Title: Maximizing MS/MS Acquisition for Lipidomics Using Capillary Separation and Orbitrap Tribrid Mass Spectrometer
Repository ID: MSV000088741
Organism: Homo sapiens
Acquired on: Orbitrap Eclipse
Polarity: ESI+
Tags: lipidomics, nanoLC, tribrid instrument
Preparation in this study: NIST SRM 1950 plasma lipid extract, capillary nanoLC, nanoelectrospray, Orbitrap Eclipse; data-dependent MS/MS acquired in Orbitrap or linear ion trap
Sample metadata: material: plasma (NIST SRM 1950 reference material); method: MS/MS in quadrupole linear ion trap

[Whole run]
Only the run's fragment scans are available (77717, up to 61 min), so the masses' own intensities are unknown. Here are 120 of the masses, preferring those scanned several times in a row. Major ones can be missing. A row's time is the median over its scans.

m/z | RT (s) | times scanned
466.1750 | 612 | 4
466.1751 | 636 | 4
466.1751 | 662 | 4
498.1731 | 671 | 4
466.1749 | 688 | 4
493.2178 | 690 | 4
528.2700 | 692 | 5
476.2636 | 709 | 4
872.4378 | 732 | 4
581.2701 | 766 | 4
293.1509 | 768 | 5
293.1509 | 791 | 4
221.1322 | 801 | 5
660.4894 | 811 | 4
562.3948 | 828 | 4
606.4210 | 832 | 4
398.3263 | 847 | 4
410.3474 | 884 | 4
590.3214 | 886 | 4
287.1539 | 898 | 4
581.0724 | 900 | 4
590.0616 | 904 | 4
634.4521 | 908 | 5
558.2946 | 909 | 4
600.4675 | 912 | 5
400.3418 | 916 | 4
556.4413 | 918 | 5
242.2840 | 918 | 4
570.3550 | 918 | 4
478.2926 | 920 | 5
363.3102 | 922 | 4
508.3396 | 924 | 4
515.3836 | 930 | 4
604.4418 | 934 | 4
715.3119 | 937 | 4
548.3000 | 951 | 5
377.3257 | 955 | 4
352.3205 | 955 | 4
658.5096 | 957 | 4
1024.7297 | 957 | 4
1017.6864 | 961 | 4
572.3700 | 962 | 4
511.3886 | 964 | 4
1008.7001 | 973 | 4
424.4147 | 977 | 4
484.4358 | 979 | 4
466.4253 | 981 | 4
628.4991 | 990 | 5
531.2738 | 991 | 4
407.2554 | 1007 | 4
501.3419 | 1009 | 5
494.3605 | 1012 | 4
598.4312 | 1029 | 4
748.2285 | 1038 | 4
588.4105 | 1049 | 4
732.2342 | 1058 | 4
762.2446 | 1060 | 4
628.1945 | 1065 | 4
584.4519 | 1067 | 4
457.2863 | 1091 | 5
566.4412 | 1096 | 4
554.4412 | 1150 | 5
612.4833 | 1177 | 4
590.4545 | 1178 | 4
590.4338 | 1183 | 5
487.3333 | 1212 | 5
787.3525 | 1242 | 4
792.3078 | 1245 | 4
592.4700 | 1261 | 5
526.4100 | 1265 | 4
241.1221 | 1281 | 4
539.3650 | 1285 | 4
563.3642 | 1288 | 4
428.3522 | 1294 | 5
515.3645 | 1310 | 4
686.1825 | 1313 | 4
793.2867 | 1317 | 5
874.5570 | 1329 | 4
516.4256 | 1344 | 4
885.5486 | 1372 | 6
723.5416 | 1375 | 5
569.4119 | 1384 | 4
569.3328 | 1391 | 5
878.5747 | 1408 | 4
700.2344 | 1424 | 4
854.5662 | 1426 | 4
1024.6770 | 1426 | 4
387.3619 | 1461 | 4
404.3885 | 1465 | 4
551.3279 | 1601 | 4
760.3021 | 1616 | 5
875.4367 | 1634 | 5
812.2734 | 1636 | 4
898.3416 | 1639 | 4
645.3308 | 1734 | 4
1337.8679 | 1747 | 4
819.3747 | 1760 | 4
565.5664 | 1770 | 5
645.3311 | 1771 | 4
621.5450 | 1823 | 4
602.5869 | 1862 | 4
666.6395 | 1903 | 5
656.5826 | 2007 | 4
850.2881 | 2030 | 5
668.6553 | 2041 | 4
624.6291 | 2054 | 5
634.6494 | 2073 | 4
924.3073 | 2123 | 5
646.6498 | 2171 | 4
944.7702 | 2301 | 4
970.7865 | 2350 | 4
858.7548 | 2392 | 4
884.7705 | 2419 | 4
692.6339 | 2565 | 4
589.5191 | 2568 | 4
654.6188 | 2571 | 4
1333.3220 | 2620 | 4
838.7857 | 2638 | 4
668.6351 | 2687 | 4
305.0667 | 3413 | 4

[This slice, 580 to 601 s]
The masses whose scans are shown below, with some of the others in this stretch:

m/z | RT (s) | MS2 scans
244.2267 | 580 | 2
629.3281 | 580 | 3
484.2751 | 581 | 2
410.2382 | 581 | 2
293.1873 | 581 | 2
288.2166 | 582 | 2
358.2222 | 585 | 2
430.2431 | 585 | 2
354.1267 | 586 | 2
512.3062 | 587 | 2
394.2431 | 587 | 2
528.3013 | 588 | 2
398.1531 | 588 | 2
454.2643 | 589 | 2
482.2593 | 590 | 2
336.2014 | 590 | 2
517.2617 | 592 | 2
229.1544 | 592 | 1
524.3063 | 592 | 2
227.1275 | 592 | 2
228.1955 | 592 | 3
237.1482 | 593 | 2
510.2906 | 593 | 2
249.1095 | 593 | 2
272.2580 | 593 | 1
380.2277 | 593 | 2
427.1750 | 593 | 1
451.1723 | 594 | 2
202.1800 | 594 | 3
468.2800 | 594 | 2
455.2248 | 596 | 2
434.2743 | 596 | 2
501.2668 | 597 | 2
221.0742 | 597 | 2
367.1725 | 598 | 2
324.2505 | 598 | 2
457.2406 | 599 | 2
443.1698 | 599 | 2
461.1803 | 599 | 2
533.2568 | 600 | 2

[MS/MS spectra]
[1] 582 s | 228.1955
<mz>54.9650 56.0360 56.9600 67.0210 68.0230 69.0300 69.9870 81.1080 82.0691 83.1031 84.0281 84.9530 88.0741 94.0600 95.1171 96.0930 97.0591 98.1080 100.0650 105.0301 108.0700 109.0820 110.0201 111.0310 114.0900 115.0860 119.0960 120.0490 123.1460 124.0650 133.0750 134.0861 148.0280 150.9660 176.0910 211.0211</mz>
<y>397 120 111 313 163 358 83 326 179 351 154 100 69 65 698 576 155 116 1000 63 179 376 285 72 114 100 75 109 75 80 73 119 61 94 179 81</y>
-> Tentative composition C13H26NO2+. Some main peaks are unassigned, so the spectrum may be mixed.

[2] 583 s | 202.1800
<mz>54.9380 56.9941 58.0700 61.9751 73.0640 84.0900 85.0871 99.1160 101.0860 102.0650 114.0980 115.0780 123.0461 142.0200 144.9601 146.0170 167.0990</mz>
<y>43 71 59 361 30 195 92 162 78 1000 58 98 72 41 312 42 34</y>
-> Tentative composition C11H24NO2+. Some main peaks are unassigned, so the spectrum may be mixed.

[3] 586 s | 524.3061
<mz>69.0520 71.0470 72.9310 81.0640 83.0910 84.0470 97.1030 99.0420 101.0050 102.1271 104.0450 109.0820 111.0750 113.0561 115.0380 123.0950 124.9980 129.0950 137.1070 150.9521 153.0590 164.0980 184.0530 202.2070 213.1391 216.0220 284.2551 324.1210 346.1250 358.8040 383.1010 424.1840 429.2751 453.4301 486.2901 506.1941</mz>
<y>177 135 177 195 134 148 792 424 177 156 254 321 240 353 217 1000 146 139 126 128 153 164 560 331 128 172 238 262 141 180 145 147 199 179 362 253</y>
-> No annotation.

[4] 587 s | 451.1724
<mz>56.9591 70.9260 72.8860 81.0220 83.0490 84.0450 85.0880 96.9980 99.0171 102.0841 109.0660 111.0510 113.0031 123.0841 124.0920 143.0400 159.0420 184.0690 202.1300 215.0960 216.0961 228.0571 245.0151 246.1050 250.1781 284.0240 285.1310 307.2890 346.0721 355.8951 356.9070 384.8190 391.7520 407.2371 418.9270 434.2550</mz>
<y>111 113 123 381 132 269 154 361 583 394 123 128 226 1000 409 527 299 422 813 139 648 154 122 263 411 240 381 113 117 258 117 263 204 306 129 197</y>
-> Tentative composition C24H28NaO7+. Another ion of the same compound would help confirm this. Some main peaks are unassigned, so the spectrum may be mixed.

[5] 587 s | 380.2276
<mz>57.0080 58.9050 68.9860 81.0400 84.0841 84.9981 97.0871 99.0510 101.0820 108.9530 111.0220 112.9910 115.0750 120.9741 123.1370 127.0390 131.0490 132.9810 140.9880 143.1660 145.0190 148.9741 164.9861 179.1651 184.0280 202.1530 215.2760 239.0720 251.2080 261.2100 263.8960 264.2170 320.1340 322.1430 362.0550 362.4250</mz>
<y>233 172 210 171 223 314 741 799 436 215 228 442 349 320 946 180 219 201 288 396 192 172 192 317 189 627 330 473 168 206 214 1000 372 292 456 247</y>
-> No annotation.

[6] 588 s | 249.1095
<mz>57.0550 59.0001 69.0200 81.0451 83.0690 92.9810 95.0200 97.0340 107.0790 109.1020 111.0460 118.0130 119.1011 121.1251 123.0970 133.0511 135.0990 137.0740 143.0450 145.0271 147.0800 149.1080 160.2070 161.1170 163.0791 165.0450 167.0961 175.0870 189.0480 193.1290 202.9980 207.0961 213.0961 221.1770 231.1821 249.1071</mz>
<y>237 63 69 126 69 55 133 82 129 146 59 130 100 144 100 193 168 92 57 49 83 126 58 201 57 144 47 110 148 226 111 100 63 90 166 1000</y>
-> No annotation.

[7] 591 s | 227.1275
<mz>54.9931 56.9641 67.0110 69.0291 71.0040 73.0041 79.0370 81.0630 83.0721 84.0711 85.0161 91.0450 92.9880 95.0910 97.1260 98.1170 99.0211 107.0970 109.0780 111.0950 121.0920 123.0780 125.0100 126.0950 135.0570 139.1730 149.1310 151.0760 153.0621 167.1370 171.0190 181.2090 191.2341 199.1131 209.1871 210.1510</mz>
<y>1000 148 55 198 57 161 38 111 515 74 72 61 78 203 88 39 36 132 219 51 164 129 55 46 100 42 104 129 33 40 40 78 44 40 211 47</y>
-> Ion formula C12H19O4+; adduct and structure open. This scan alone may not settle the call. Some main peaks are unassigned, so the spectrum may be mixed.

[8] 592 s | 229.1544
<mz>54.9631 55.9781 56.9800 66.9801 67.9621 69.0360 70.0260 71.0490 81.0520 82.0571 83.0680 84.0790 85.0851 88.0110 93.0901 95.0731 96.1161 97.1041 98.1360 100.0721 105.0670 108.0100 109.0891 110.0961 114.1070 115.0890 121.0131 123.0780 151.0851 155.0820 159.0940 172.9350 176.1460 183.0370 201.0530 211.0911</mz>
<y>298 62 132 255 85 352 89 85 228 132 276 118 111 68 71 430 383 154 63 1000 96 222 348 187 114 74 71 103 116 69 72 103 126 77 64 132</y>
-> Tentative composition C11H21N2O3+. This scan alone may not settle the call. Some main peaks are unassigned, so the spectrum may be mixed.

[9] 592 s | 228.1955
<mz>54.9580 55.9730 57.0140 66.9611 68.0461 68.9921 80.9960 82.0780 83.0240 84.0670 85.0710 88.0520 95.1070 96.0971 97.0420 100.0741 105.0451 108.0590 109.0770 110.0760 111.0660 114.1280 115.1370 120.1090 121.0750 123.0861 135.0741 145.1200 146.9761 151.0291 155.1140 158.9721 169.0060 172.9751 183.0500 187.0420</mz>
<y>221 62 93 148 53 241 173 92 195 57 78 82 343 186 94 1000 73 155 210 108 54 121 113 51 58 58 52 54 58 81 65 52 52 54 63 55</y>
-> Tentative composition C13H26NO2+. Some main peaks are unassigned, so the spectrum may be mixed.

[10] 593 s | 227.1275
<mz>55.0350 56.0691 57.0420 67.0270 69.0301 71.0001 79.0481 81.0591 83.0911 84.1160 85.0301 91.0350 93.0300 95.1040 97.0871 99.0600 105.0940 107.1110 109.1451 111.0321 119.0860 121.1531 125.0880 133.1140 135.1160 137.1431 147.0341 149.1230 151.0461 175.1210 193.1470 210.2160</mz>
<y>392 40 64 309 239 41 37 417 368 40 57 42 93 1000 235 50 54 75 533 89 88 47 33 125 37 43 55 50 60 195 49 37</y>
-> Ion formula C12H19O4+; adduct and structure open. This scan alone may not settle the call. Some main peaks are unassigned, so the spectrum may be mixed.

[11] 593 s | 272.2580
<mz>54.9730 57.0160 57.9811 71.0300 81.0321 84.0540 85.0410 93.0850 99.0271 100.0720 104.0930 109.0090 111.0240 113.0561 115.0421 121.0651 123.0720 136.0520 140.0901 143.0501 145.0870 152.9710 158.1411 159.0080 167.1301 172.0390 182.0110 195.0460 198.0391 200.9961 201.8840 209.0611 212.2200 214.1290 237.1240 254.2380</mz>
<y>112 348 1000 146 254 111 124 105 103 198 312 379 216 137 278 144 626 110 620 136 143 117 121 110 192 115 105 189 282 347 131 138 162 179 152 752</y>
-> Tentative composition C16H34NO2+. Some main peaks are unassigned, so the spectrum may be mixed.

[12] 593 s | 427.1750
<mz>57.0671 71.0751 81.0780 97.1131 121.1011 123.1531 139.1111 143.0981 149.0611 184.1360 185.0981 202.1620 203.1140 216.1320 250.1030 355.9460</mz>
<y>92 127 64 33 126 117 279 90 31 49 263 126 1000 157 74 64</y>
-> Not annotated.

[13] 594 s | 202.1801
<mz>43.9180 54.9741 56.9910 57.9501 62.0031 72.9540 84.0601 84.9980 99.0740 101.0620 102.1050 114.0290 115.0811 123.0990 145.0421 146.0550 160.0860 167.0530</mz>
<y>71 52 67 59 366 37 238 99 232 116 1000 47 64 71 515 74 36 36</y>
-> Tentative composition C11H24NO2+.

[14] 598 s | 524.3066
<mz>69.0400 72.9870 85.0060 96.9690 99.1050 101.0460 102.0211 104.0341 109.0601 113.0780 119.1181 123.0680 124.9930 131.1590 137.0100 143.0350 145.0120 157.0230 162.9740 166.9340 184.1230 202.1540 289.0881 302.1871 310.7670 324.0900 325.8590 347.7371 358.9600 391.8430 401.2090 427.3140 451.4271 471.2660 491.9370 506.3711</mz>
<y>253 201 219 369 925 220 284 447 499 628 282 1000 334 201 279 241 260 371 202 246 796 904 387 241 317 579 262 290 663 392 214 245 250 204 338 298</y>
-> Unknown.

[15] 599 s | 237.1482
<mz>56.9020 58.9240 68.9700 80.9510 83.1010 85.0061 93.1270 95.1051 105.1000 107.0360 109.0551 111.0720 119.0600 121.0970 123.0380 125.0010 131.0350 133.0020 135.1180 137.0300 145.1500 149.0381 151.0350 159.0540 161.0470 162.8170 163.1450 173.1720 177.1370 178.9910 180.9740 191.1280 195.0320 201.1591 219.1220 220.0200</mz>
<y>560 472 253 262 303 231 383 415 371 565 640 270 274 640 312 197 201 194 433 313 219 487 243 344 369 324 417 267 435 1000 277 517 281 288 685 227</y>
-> Not annotated.

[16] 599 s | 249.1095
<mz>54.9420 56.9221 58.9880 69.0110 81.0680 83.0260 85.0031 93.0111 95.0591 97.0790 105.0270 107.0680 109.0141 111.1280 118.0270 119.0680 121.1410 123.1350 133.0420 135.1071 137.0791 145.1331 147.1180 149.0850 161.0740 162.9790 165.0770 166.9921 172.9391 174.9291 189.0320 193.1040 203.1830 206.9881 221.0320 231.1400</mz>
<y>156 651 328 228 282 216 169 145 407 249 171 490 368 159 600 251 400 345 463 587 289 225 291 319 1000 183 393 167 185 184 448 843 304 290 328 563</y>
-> Ion formula C12H18NaO4+; adduct and structure open. Another ion of the same compound would help confirm this. Some main peaks are unassigned, so the spectrum may be mixed.

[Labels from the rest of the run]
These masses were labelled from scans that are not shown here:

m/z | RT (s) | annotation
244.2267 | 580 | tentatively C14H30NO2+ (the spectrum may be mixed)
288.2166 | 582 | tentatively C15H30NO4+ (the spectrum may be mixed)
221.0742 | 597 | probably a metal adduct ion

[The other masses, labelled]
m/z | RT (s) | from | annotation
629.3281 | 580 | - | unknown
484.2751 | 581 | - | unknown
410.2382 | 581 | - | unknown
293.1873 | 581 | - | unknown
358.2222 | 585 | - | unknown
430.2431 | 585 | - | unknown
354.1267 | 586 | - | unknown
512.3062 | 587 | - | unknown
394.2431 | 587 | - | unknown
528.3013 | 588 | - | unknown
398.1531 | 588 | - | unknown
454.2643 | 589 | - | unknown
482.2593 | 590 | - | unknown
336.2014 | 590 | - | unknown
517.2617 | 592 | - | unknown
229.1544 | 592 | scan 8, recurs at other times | tentatively C11H21N2O3+ (the spectrum may be mixed) (perhaps background, or a peak's tail)
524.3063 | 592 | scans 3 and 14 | unknown
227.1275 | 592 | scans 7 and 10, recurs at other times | probably C12H19O4+ (the spectrum may be mixed) (perhaps background, or a peak's tail)
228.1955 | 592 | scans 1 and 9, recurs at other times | tentatively C13H26NO2+ (the spectrum may be mixed) (perhaps background, or a peak's tail)
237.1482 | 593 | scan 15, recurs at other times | unknown (perhaps background, or a peak's tail)
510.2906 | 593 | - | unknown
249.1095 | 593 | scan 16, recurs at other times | probably C12H18NaO4+ (the spectrum may be mixed) (perhaps background, or a peak's tail)
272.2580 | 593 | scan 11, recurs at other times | tentatively C16H34NO2+ (the spectrum may be mixed) (perhaps background, or a peak's tail)
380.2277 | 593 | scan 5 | unknown
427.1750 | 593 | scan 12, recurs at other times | unknown (perhaps background, or a peak's tail)
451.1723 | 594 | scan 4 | tentatively C24H28NaO7+ (the spectrum may be mixed)
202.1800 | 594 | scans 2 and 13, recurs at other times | tentatively C11H24NO2+ (the spectrum may be mixed) (perhaps background, or a peak's tail)
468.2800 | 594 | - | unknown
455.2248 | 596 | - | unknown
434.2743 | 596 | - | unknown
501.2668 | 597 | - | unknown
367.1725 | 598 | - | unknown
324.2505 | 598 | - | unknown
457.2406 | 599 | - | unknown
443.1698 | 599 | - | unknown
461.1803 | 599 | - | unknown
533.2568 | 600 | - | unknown